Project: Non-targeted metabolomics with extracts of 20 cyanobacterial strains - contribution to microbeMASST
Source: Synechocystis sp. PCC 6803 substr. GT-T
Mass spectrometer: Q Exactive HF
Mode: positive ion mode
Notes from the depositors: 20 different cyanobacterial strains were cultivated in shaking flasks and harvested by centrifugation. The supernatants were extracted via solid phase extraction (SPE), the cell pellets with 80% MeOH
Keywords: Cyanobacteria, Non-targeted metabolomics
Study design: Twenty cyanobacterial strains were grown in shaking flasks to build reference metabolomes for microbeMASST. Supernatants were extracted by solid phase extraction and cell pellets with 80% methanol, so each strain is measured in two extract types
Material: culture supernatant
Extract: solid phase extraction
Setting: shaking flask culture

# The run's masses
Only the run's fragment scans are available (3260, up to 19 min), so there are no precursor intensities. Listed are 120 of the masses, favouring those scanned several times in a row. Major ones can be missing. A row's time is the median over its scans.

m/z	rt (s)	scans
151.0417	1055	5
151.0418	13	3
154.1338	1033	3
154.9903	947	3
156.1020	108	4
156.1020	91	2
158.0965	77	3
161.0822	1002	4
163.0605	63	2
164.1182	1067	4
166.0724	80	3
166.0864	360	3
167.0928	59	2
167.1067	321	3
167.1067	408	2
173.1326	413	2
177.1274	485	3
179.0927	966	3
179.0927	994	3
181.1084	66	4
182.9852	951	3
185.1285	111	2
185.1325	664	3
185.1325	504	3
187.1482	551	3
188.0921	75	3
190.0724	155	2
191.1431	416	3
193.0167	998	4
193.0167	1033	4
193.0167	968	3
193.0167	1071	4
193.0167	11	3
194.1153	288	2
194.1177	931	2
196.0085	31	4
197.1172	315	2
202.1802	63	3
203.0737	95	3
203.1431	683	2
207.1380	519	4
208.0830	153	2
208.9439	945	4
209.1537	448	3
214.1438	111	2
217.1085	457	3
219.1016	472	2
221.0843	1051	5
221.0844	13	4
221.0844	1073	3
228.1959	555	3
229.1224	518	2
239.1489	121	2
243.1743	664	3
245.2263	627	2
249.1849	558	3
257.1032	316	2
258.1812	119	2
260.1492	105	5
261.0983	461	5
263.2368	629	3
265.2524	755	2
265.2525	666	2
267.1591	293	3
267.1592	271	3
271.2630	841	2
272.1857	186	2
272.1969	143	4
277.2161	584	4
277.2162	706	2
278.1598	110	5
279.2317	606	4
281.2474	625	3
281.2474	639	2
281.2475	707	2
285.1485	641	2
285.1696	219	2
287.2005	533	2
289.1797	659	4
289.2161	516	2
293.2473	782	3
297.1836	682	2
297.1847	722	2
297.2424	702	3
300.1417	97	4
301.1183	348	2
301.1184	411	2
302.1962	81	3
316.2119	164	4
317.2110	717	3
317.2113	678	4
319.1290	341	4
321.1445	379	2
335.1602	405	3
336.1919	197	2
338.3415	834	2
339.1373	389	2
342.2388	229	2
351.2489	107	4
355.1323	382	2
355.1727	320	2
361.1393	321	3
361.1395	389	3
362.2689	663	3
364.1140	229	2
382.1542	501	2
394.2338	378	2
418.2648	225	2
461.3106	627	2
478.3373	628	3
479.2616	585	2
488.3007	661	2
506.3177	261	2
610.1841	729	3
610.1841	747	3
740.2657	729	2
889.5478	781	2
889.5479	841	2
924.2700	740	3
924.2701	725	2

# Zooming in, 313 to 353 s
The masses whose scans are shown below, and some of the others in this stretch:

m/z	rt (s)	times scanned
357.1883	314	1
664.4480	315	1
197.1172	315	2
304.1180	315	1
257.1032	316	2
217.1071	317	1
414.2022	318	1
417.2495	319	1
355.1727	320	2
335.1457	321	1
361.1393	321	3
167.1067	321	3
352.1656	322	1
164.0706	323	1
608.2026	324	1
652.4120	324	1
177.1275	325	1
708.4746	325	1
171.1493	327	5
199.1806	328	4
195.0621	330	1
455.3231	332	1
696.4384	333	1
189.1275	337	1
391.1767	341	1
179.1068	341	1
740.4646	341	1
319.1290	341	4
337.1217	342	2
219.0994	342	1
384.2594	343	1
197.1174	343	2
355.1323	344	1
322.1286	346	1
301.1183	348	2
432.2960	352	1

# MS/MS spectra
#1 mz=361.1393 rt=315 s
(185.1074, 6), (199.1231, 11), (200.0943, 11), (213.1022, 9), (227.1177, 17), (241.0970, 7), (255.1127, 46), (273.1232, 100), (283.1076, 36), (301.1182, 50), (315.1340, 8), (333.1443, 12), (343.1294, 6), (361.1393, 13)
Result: Ion C18H21N2O6+, likely [M+H]+ of C18H20N2O6; structure open. (p = 0.96).
Chance of each structure for C18H20N2O6 [M+H]+:
- 9% CC1=C(CCC(=O)O)C(=Cc2[nH]c(C=O)c(C)c2CCC(=O)O)NC1=O (in silico)
- 3% Cc1c(-c2[nH]c(C=O)c(CCC(=O)O)c2C)[nH]c(C=O)c1CCC(=O)O (in silico)
- 3% Cc1c(C=O)[nH]c(-c2[nH]c(C=O)c(C)c2CCC(=O)O)c1CCC(=O)O (in silico)
- 85% none of these
Peak formulas, by exact mass:
- 185.1074 C12H13N2+
- 199.1231 C13H15N2+
- 200.0943 C12H12N2O+•
- 213.1022 C13H13N2O+
- 227.1177 C14H15N2O+
- 241.0970 C14H13N2O2+
- 255.1127 C15H15N2O2+
- 273.1232 C15H17N2O3+ loss of C3H4O3
- 283.1076 C16H15N2O3+ loss of C2H6O3
- 301.1182 C16H17N2O4+ loss of C2H4O2
- 315.1340 C17H19N2O4+ loss of CH2O2
- 333.1443 C17H21N2O5+ loss of CO
- 343.1294 C18H19N2O5+ loss of H2O
- 361.1393 C18H21N2O6+ precursor

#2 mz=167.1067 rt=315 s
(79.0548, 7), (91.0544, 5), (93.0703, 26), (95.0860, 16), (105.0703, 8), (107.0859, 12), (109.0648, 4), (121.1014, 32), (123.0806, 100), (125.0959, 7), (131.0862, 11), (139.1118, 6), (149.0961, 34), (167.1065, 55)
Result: Composition C10H15O2+; not identified further. (p = 0.99).
Peak formulas, by exact mass:
- 79.0548 C6H7+ loss of C4H8O2
- 91.0544 C7H7+ loss of C3H8O2
- 93.0703 C7H9+ loss of C3H6O2
- 95.0860 C7H11+ loss of C3H4O2
- 105.0703 C8H9+ loss of C2H6O2
- 107.0859 C8H11+ loss of C2H4O2
- 109.0648 C7H9O+ loss of C3H6O
- 121.1014 C9H13+ loss of CH2O2
- 123.0806 C8H11O+ loss of C2H4O
- 125.0959 C8H13O+ loss of C2H2O
- 131.0862 C10H11+ loss of 2 H2O
- 139.1118 C9H15O+ loss of CO
- 149.0961 C10H13O+ loss of H2O
- 167.1065 C10H15O2+ precursor

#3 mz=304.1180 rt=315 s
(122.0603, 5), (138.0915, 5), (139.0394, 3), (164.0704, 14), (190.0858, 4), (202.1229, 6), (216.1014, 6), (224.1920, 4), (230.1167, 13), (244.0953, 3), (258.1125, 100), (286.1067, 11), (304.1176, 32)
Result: Ion C16H18NO5+, likely [M+H]+ of C16H17NO5; structure open. (p = 0.71).
Peak formulas, by exact mass:
- 122.0603 C7H8NO+
- 138.0915 C8H12NO+
- 164.0704 C9H10NO2+
- 190.0858 C11H12NO2+
- 202.1229 C13H16NO+
- 258.1125 C15H16NO3+ loss of CH2O2
- 304.1176 C16H18NO5+ precursor

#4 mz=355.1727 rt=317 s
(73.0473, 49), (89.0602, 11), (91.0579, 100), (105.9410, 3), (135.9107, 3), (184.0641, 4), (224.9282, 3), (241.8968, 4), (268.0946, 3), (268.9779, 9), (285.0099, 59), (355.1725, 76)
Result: Reads as siloxane background ion. (p = 0.95)

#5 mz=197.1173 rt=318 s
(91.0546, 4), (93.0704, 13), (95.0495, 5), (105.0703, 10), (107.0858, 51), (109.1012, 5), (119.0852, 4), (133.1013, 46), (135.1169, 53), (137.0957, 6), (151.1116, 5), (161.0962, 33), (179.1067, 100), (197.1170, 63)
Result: Loliolide, C11H16O3, [M+H]+, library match (level 2). SMILES CC1(C)CC(O)CC2(C)OC(=O)C=C12. Belongs to Organoheterocyclic compounds > Benzofurans.
Peak formulas, by exact mass:
- 91.0546 C7H7+
- 93.0704 C7H9+
- 95.0495 C6H7O+
- 105.0703 C8H9+ loss of C3H8O3
- 107.0858 C8H11+ loss of C3H6O3
- 109.1012 C8H13+ loss of C3H4O3
- 119.0852 C9H11+ loss of C2H6O3
- 133.1013 C10H13+ loss of CH2O2 + H2O
- 135.1169 C10H15+ loss of CH2O3
- 137.0957 C9H13O+ loss of C2H4O2
- 151.1116 C10H15O+ loss of CH2O2
- 161.0962 C11H13O+ loss of 2 H2O
- 179.1067 C11H15O2+ loss of H2O
- 197.1170 C11H17O3+ precursor

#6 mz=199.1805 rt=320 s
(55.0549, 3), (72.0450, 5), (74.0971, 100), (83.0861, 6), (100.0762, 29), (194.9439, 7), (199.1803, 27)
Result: Ion C11H23N2O+, likely [M+H]+ of C11H22N2O; structure open. (p = 0.96). Class: Organic carbonic acids and derivatives.
Chance of each structure for C11H22N2O [M+H]+:
- 20% 3-cyclohexyl-1,1-diethylurea, CCN(CC)C(=O)NC1CCCCC1
- 80% none of these
Peak formulas, by exact mass:
- 72.0450 C3H6NO+
- 74.0971 C4H12N+
- 83.0861 C6H11+
- 100.0762 C5H10NO+ loss of C6H13N
- 199.1803 C11H23N2O+ precursor

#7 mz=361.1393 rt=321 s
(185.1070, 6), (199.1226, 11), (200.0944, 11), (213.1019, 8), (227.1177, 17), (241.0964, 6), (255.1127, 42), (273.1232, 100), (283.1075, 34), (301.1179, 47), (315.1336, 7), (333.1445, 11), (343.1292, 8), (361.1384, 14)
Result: Ion C18H21N2O6+, likely [M+H]+ of C18H20N2O6; structure open. (p = 0.97).
Chance of each structure for C18H20N2O6 [M+H]+:
- 9% CC1=C(CCC(=O)O)C(=Cc2[nH]c(C=O)c(C)c2CCC(=O)O)NC1=O (in silico)
- 3% Cc1c(-c2[nH]c(C=O)c(CCC(=O)O)c2C)[nH]c(C=O)c1CCC(=O)O (in silico)
- 3% Cc1c(C=O)[nH]c(-c2[nH]c(C=O)c(C)c2CCC(=O)O)c1CCC(=O)O (in silico)
- 85% none of these
Peak formulas, by exact mass:
- 185.1070 C12H13N2+
- 199.1226 C13H15N2+
- 200.0944 C12H12N2O+•
- 213.1019 C13H13N2O+
- 227.1177 C14H15N2O+
- 255.1127 C15H15N2O2+
- 273.1232 C15H17N2O3+ loss of C3H4O3
- 283.1075 C16H15N2O3+ loss of C2H6O3
- 333.1445 C17H21N2O5+ loss of CO
- 343.1292 C18H19N2O5+ loss of H2O
- 361.1384 C18H21N2O6+ precursor

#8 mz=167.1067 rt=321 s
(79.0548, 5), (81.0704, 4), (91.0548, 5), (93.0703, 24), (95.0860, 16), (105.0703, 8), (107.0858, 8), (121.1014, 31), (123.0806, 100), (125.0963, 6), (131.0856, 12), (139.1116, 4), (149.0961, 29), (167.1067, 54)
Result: Composition C10H15O2+; not identified further. (p = 0.99).
Peak formulas, by exact mass:
- 79.0548 C6H7+ loss of C4H8O2
- 91.0548 C7H7+ loss of C3H8O2
- 93.0703 C7H9+ loss of C3H6O2
- 95.0860 C7H11+ loss of C3H4O2
- 105.0703 C8H9+ loss of C2H6O2
- 107.0858 C8H11+ loss of C2H4O2
- 121.1014 C9H13+ loss of CH2O2
- 123.0806 C8H11O+ loss of C2H4O
- 125.0963 C8H13O+ loss of C2H2O
- 131.0856 C10H11+ loss of 2 H2O
- 149.0961 C10H13O+ loss of H2O
- 167.1067 C10H15O2+ precursor

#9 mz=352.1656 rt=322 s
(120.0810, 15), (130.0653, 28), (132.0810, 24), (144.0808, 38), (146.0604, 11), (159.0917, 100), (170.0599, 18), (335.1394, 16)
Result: Putatively Trp-Phe (C20H21N3O3, [M+H]+): O=C(O)C(Cc1ccccc1)NC(=O)C(N)Cc1c[nH]c2ccccc12. (Carboxylic acids and derivatives).
Peak formulas, by exact mass:
- 120.0810 C8H10N+ phenylalanine immonium
- 130.0653 C9H8N+ indolylmethyl (quinolinium)
- 132.0810 C9H10N+ (piece *Cc1c[nH]c2ccccc12)
- 144.0808 C10H10N+
- 146.0604 C9H8NO+
- 159.0917 C10H11N2+ tryptophan immonium
- 170.0599 C11H8NO+
- 335.1394 C20H19N2O3+ loss of NH3

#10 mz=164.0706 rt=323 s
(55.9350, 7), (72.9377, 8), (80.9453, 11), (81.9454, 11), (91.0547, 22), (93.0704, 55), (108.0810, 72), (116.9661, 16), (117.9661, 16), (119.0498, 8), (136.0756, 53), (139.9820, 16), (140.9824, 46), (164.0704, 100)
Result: Composition C9H10NO2+; not identified further. (p = 1.00).
Peak formulas, by exact mass:
- 91.0547 C7H7+ loss of C2H3NO2
- 93.0704 C7H9+ loss of C2HNO2
- 108.0810 C7H10N+ loss of C2O2
- 119.0498 C8H7O+ loss of CH3NO
- 136.0756 C8H10NO+ loss of CO
- 164.0704 C9H10NO2+ precursor

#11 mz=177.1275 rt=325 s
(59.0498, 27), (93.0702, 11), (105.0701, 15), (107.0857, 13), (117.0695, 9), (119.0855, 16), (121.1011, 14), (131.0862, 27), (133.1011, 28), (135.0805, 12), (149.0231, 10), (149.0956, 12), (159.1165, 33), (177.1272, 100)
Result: Composition C12H17O+; not identified further. (p = 1.00).
Peak formulas, by exact mass:
- 59.0498 C3H7O+
- 93.0702 C7H9+ loss of C5H8O
- 105.0701 C8H9+ loss of C4H8O
- 107.0857 C8H11+ loss of C4H6O
- 117.0695 C9H9+ loss of C3H8O
- 119.0855 C9H11+ loss of C3H6O
- 121.1011 C9H13+ loss of C3H4O
- 131.0862 C10H11+ loss of C2H6O
- 133.1011 C10H13+ loss of C2H4O
- 135.0805 C9H11O+ loss of C3H6
- 149.0956 C10H13O+ loss of C2H4
- 159.1165 C12H15+ loss of H2O
- 177.1272 C12H17O+ precursor

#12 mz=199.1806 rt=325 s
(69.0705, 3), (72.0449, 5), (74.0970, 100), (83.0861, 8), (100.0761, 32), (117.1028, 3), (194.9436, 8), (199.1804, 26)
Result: Ion C11H23N2O+, likely [M+H]+ of C11H22N2O; structure open. (p = 0.96). Class: Organic carbonic acids and derivatives.
Chance of each structure for C11H22N2O [M+H]+:
- 20% 3-cyclohexyl-1,1-diethylurea, CCN(CC)C(=O)NC1CCCCC1
- 80% none of these
Peak formulas, by exact mass:
- 72.0449 C3H6NO+
- 74.0970 C4H12N+
- 83.0861 C6H11+
- 100.0761 C5H10NO+ loss of C6H13N
- 199.1804 C11H23N2O+ precursor

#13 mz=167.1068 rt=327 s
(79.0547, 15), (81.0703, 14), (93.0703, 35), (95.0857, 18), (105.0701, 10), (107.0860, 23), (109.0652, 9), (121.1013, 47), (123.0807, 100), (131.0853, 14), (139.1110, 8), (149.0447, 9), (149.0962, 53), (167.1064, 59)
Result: Composition C10H15O2+; not identified further. (p = 0.99).
Peak formulas, by exact mass:
- 79.0547 C6H7+ loss of C4H8O2
- 81.0703 C6H9+ loss of C4H6O2
- 93.0703 C7H9+ loss of C3H6O2
- 95.0857 C7H11+ loss of C3H4O2
- 105.0701 C8H9+ loss of C2H6O2
- 107.0860 C8H11+ loss of C2H4O2
- 109.0652 C7H9O+ loss of C3H6O
- 121.1013 C9H13+ loss of CH2O2
- 123.0807 C8H11O+ loss of C2H4O
- 131.0853 C10H11+ loss of 2 H2O
- 149.0962 C10H13O+ loss of H2O
- 167.1064 C10H15O2+ precursor

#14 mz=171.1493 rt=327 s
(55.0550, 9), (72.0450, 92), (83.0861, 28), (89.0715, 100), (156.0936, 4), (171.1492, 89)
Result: Ion C9H19N2O+, likely [M+H]+ of C9H18N2O; structure open. (p = 0.90).
Chance of each structure for C9H18N2O [M+H]+:
- 28% 3-Cyclohexyl-1,1-dimethylurea, CN(C)C(=O)NC1CCCCC1
- 72% none of these
Peak formulas, by exact mass:
- 55.0550 C4H7+
- 72.0450 C3H6NO+ loss of C6H13N
- 83.0861 C6H11+ loss of C3H8N2O
- 89.0715 C3H9N2O+ loss of C6H10
- 171.1492 C9H19N2O+ precursor

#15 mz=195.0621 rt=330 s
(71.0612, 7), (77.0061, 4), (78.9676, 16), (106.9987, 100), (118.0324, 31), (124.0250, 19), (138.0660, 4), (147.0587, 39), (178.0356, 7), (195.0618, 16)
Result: Composition C6H15N2OS2+; not identified further. (p = 0.99).
Peak formulas, by exact mass:
- 71.0612 C3H7N2+
- 78.9676 CH3S2+
- 106.9987 C3H7S2+ loss of C3H8N2O
- 118.0324 C4H8NOS+ loss of C2H7NS
- 124.0250 C3H10NS2+ loss of C3H5NO
- 147.0587 C5H11N2OS+ loss of CH4S
- 178.0356 C6H12NOS2+ loss of NH3
- 195.0618 C6H15N2OS2+ precursor

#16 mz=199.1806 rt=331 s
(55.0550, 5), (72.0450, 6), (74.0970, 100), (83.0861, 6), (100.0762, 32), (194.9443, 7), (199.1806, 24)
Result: Ion C11H23N2O+, likely [M+H]+ of C11H22N2O; structure open. (p = 0.96). Class: Organic carbonic acids and derivatives.
Chance of each structure for C11H22N2O [M+H]+:
- 20% 3-cyclohexyl-1,1-diethylurea, CCN(CC)C(=O)NC1CCCCC1
- 80% none of these
Peak formulas, by exact mass:
- 55.0550 C4H7+
- 72.0450 C3H6NO+
- 74.0970 C4H12N+
- 83.0861 C6H11+
- 100.0762 C5H10NO+ loss of C6H13N
- 199.1806 C11H23N2O+ precursor

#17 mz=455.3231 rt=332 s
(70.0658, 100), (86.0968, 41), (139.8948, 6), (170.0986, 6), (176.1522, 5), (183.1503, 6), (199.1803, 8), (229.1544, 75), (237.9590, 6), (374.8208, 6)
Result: Ion C23H43N4O5+, likely [M+H]+ of C23H42N4O5; structure open. (p = 0.97). Class: Polypeptides.
Peak formulas, by exact mass:
- 70.0658 C4H8N+
- 86.0968 C5H12N+
- 183.1503 C10H19N2O+
- 199.1803 C11H23N2O+
- 229.1544 C11H21N2O3+

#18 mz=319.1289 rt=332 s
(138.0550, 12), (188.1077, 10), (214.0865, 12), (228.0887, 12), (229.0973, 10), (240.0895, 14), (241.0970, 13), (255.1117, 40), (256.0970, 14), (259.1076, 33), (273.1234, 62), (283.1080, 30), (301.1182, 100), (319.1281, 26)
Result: Ion C16H19N2O5+, likely [M+H]+ of C16H18N2O5; structure open. (p = 0.90).
Peak formulas, by exact mass:
- 138.0550 C7H8NO2+
- 188.1077 C12H14NO+
- 214.0865 C13H12NO2+
- 229.0973 C13H13N2O2+ loss of C3H6O3
- 240.0895 C14H12N2O2+•
- 241.0970 C14H13N2O2+ loss of C2H6O3
- 255.1117 C12H17NO5+•
- 256.0970 C15H14NO3+ loss of CH5NO2
- 259.1076 C14H15N2O3+ loss of C2H4O2
- 273.1234 C15H17N2O3+ loss of CH2O2
- 283.1080 C16H15N2O3+ loss of 2 H2O
- 301.1182 C16H17N2O4+ loss of H2O
- 319.1281 C16H19N2O5+ precursor

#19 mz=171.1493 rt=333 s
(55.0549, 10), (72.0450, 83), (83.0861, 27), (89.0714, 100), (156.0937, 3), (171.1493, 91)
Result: Ion C9H19N2O+, likely [M+H]+ of C9H18N2O; structure open. (p = 0.90).
Chance of each structure for C9H18N2O [M+H]+:
- 28% 3-Cyclohexyl-1,1-dimethylurea, CN(C)C(=O)NC1CCCCC1
- 72% none of these
Peak formulas, by exact mass:
- 55.0549 C4H7+
- 72.0450 C3H6NO+ loss of C6H13N
- 83.0861 C6H11+ loss of C3H8N2O
- 89.0714 C3H9N2O+ loss of C6H10
- 171.1493 C9H19N2O+ precursor

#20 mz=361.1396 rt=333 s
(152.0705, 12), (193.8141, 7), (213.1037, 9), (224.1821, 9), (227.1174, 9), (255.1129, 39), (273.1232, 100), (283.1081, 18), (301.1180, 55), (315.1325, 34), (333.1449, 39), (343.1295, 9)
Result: Ion C18H21N2O6+, likely [M+H]+ of C18H20N2O6; structure open. (p = 0.94).
Chance of each structure for C18H20N2O6 [M+H]+:
- 9% CC1=C(CCC(=O)O)C(=Cc2[nH]c(C=O)c(C)c2CCC(=O)O)NC1=O (in silico)
- 3% Cc1c(-c2[nH]c(C=O)c(CCC(=O)O)c2C)[nH]c(C=O)c1CCC(=O)O (in silico)
- 3% Cc1c(C=O)[nH]c(-c2[nH]c(C=O)c(C)c2CCC(=O)O)c1CCC(=O)O (in silico)
- 85% none of these
Peak formulas, by exact mass:
- 152.0705 C8H10NO2+
- 213.1037 C13H13N2O+
- 255.1129 C15H15N2O2+
- 273.1232 C15H17N2O3+ loss of C3H4O3
- 283.1081 C16H15N2O3+ loss of C2H6O3
- 333.1449 C17H21N2O5+ loss of CO
- 343.1295 C18H19N2O5+ loss of H2O

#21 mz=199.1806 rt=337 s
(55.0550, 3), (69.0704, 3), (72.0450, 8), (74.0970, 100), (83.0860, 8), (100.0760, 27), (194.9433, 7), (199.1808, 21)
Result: Ion C11H23N2O+, likely [M+H]+ of C11H22N2O; structure open. (p = 0.96). Class: Organic carbonic acids and derivatives.
Chance of each structure for C11H22N2O [M+H]+:
- 20% 3-cyclohexyl-1,1-diethylurea, CCN(CC)C(=O)NC1CCCCC1
- 80% none of these
Peak formulas, by exact mass:
- 72.0450 C3H6NO+
- 74.0970 C4H12N+
- 83.0860 C6H11+
- 100.0760 C5H10NO+ loss of C6H13N
- 199.1808 C11H23N2O+ precursor

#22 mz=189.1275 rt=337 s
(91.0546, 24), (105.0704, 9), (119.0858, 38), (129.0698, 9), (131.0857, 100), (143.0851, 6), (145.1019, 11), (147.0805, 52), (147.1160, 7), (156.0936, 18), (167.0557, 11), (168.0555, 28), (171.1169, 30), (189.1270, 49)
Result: Composition C13H17O+; not identified further. (p = 1.00).
Peak formulas, by exact mass:
- 91.0546 C7H7+ loss of C6H10O
- 105.0704 C8H9+ loss of C5H8O
- 119.0858 C9H11+ loss of C4H6O
- 129.0698 C10H9+ loss of C3H8O
- 131.0857 C10H11+ loss of C3H6O
- 143.0851 C11H11+ loss of C2H6O
- 145.1019 C11H13+ loss of C2H4O
- 147.0805 C10H11O+ loss of C3H6
- 156.0936 C12H12+•
- 171.1169 C13H15+ loss of H2O
- 189.1270 C13H17O+ precursor

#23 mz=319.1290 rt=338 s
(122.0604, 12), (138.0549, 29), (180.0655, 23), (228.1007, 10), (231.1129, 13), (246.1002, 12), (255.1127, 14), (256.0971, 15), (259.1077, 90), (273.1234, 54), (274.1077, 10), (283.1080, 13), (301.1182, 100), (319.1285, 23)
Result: Ion C16H19N2O5+, likely [M+H]+ of C16H18N2O5; structure open. (p = 0.90).
Peak formulas, by exact mass:
- 122.0604 C7H8NO+
- 138.0549 C7H8NO2+
- 180.0655 C9H10NO3+
- 231.1129 C13H15N2O2+ loss of C3H4O3
- 246.1002 C13H14N2O3+•
- 255.1127 C15H15N2O2+ loss of CH2O2 + H2O
- 256.0971 C15H14NO3+ loss of CH5NO2
- 259.1077 C14H15N2O3+ loss of C2H4O2
- 273.1234 C15H17N2O3+ loss of CH2O2
- 274.1077 C15H16NO4+ loss of CH3NO
- 283.1080 C16H15N2O3+ loss of 2 H2O
- 301.1182 C16H17N2O4+ loss of H2O
- 319.1285 C16H19N2O5+ precursor

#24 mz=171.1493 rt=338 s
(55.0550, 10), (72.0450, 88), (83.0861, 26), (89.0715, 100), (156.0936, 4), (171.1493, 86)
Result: Ion C9H19N2O+, likely [M+H]+ of C9H18N2O; structure open. (p = 0.91).
Chance of each structure for C9H18N2O [M+H]+:
- 28% 3-Cyclohexyl-1,1-dimethylurea, CN(C)C(=O)NC1CCCCC1
- 72% none of these
Peak formulas, by exact mass:
- 55.0550 C4H7+
- 72.0450 C3H6NO+ loss of C6H13N
- 83.0861 C6H11+ loss of C3H8N2O
- 89.0715 C3H9N2O+ loss of C6H10
- 171.1493 C9H19N2O+ precursor

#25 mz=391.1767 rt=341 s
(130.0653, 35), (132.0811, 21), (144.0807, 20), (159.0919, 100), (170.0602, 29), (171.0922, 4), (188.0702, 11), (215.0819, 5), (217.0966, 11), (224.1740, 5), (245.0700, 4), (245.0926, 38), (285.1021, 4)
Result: Neutral formula C22H22N4O3 ([M+H]+); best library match H-trp-trp-oh, SMILES NC(Cc1c[nH]c2ccccc12)C(=O)NC(Cc1c[nH]c2ccccc12)C(=O)O. (Carboxylic acids and derivatives).
Peak formulas, by exact mass:
- 130.0653 C9H8N+ indolylmethyl (quinolinium)
- 132.0811 C9H10N+ (piece *Cc1c[nH]c2ccccc12)
- 144.0807 C10H10N+
- 159.0919 C10H11N2+ tryptophan immonium
- 170.0602 C11H8NO+
- 171.0922 C11H11N2+
- 188.0702 C11H10NO2+ (piece *C(Cc1c[nH]c2ccccc12)C(=O)O)
- 215.0819 C12H11N2O2+
- 245.0926 C13H13N2O3+
- 285.1021 C19H13N2O+

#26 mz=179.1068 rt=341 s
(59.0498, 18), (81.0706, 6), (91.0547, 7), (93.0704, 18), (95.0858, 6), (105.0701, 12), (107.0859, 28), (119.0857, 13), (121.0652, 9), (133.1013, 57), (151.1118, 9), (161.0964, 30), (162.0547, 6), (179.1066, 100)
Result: Composition C11H15O2+; not identified further. (p = 1.00).
Peak formulas, by exact mass:
- 59.0498 C3H7O+
- 81.0706 C6H9+ loss of C5H6O2
- 91.0547 C7H7+ loss of C4H8O2
- 93.0704 C7H9+ loss of C4H6O2
- 95.0858 C7H11+ loss of C4H4O2
- 105.0701 C8H9+ loss of C3H6O2
- 107.0859 C8H11+ loss of C3H4O2
- 119.0857 C9H11+ loss of C2H4O2
- 121.0652 C8H9O+ loss of C3H6O
- 133.1013 C10H13+ loss of CH2O2
- 151.1118 C10H15O+ loss of CO
- 161.0964 C11H13O+ loss of H2O
- 179.1066 C11H15O2+ precursor

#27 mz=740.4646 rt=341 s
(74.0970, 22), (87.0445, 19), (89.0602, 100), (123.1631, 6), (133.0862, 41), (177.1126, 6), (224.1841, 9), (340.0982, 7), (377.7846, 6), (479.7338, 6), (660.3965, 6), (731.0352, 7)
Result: Composition C32H70NO17+; not identified further. (p = 0.91). Class: Organooxygen compounds.
Peak formulas, by exact mass:
- 87.0445 C4H7O2+
- 89.0602 C4H9O2+
- 133.0862 C6H13O3+
- 177.1126 C8H17O4+

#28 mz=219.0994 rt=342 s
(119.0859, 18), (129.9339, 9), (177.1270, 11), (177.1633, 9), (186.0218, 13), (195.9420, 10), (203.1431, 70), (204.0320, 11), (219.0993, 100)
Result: Composition C11H16NaO3+; not identified further. Another ion of the same compound would help confirm this.

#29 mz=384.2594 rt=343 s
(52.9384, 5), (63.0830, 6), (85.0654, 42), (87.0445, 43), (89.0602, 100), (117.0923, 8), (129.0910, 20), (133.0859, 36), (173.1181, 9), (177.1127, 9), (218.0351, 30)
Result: Tentatively C=CCOCCOCCOCCOCCOCCOCCOCCO (C17H34O8, [M+NH4]+). (p = 0.62). Class: Organooxygen compounds.
Chance of each structure for C17H34O8 [M+NH4]+:
- 62% C=CCOCCOCCOCCOCCOCCOCCOCCO
- 7% C=C(C)OCCOCCOCCOCCOCCOCCOCCO
- 31% none of these
Peak formulas, by exact mass:
- 85.0654 C5H9O+
- 87.0445 C4H7O2+
- 89.0602 C4H9O2+
- 129.0910 C7H13O2+
- 133.0859 C6H13O3+
- 173.1181 C9H17O3+
- 177.1127 C8H17O4+

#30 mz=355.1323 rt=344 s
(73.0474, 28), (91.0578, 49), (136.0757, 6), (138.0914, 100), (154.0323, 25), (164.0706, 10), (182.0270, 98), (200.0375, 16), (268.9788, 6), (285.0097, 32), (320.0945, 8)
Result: Best ion formula, uncertain: C16H23N2O5S+. Another ion of the same compound would help confirm this. (p = 0.74).
Peak formulas, by exact mass:
- 91.0578 C4H11S+
- 136.0757 C8H10NO+
- 138.0914 C8H12NO+
- 154.0323 C7H8NOS+
- 164.0706 C9H10NO2+
- 182.0270 C8H8NO2S+
- 200.0375 C8H10NO3S+

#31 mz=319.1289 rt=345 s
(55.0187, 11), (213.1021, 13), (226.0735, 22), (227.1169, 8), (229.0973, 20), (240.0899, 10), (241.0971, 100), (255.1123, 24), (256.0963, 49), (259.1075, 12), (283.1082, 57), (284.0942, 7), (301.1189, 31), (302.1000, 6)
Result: Ion C16H19N2O5+, likely [M+H]+ of C16H18N2O5; structure open. (p = 0.96).
Chance of each structure for C16H18N2O5 [M+H]+:
- 19% C=CC1=C(C)C(=O)NC1(O)C=C1NC(=O)C(CCC(=O)O)=C1C
- 8% C=CC1=C(C)C(=O)NC1=CC1(O)NC(=O)C(CCC(=O)O)=C1C
- 6% C=CC1=C(C)C(O)(C=C2NC(=O)C(CCC(=O)O)=C2C)NC1=O
- 67% none of these
Peak formulas, by exact mass:
- 55.0187 C3H3O+
- 213.1021 C13H13N2O+
- 226.0735 C13H10N2O2+•
- 229.0973 C13H13N2O2+ loss of C3H6O3
- 240.0899 C14H12N2O2+•
- 241.0971 C14H13N2O2+ loss of C2H6O3
- 259.1075 C14H15N2O3+ loss of C2H4O2
- 283.1082 C16H15N2O3+ loss of 2 H2O
- 301.1189 C16H17N2O4+ loss of H2O

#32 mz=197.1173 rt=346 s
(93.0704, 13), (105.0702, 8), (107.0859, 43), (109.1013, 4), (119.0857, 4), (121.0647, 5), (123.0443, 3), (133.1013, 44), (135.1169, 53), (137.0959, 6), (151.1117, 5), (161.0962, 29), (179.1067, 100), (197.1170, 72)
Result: C11H16O3, seen as [M+H]+. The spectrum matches Loliolide, CC1(C)CC(O)CC2(C)OC(=O)C=C12 (MSI level 2). Belongs to Organoheterocyclic compounds > Benzofurans.
Peak formulas, by exact mass:
- 93.0704 C7H9+
- 105.0702 C8H9+ loss of C3H8O3
- 107.0859 C8H11+ loss of C3H6O3
- 109.1013 C8H13+ loss of C3H4O3
- 119.0857 C9H11+ loss of C2H6O3
- 121.0647 C8H9O+ loss of C3H8O2
- 123.0443 C7H7O2+ loss of C4H10O
- 133.1013 C10H13+ loss of CH2O2 + H2O
- 135.1169 C10H15+ loss of CH2O3
- 137.0959 C9H13O+ loss of C2H4O2
- 151.1117 C10H15O+ loss of CH2O2
- 161.0962 C11H13O+ loss of 2 H2O
- 179.1067 C11H15O2+ loss of H2O
- 197.1170 C11H17O3+ precursor

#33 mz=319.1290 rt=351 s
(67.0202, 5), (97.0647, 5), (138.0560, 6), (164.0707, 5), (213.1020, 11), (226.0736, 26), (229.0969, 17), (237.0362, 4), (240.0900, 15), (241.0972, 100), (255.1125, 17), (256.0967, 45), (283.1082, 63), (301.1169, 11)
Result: Ion C16H19N2O5+, likely [M+H]+ of C16H18N2O5; structure open. (p = 0.97).
Chance of each structure for C16H18N2O5 [M+H]+:
- 19% C=CC1=C(C)C(=O)NC1(O)C=C1NC(=O)C(CCC(=O)O)=C1C
- 8% C=CC1=C(C)C(=O)NC1=CC1(O)NC(=O)C(CCC(=O)O)=C1C
- 6% C=CC1=C(C)C(O)(C=C2NC(=O)C(CCC(=O)O)=C2C)NC1=O
- 67% none of these
Peak formulas, by exact mass:
- 97.0647 C6H9O+
- 138.0560 C7H8NO2+
- 164.0707 C9H10NO2+
- 213.1020 C13H13N2O+
- 226.0736 C13H10N2O2+•
- 229.0969 C13H13N2O2+ loss of C3H6O3
- 240.0900 C14H12N2O2+•
- 241.0972 C14H13N2O2+ loss of C2H6O3
- 255.1125 C15H15N2O2+ loss of CH2O2 + H2O
- 256.0967 C15H14NO3+ loss of CH5NO2
- 283.1082 C16H15N2O3+ loss of 2 H2O

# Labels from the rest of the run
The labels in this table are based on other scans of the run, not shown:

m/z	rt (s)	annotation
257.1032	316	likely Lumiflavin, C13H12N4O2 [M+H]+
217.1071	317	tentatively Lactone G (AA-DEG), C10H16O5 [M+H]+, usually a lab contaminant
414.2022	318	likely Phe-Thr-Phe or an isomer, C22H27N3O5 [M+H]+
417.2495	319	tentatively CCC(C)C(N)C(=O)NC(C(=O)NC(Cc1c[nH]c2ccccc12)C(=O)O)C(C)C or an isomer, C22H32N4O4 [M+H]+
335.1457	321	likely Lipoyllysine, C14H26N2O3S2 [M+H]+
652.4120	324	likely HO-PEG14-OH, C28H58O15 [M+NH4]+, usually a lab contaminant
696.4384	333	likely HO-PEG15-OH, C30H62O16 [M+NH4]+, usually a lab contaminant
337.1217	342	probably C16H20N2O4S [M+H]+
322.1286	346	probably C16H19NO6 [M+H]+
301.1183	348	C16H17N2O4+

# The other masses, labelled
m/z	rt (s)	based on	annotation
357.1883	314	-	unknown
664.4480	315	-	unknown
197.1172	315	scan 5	putatively Loliolide, C11H16O3 [M+H]+
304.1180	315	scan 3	probably C16H17NO5 [M+H]+
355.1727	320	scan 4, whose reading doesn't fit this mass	unknown
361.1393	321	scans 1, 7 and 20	probably C18H20N2O6 [M+H]+
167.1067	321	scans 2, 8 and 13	C10H15O2+
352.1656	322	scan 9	putatively Trp-Phe, C20H21N3O3 [M+H]+
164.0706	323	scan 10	C9H10NO2+
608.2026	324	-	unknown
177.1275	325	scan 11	C12H17O+
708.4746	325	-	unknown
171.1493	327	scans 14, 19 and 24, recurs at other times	probably C9H18N2O [M+H]+ (perhaps background, or a peak's tail)
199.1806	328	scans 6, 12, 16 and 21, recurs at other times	probably C11H22N2O [M+H]+ (perhaps background, or a peak's tail)
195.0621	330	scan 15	C6H15N2OS2+
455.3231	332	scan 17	probably C23H42N4O5 [M+H]+
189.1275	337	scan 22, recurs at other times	C13H17O+ (perhaps background, or a peak's tail)
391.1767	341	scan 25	putatively H-trp-trp-oh, C22H22N4O3 [M+H]+
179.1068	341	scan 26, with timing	probably [M+H-H2O]+ of the molecule that gives 197.1174 (putatively Loliolide)
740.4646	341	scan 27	C32H70NO17+
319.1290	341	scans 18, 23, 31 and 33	probably C16H18N2O5 [M+H]+
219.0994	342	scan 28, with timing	probably [M+Na]+ of the molecule that gives 197.1174 (putatively Loliolide)
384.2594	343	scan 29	tentatively C=CCOCCOCCOCCOCCOCCOCCOCCO, C17H34O8 [M+NH4]+, usually a lab contaminant
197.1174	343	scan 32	putatively Loliolide, C11H16O3 [M+H]+
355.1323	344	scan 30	tentatively C16H23N2O5S+
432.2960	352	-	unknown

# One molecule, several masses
- At 343 s, 3 masses probably come from one molecule, putatively Loliolide (C11H16O3): 197.1174 [M+H]+, 219.0994 [M+Na]+ and 179.1068 [M+H-H2O]+.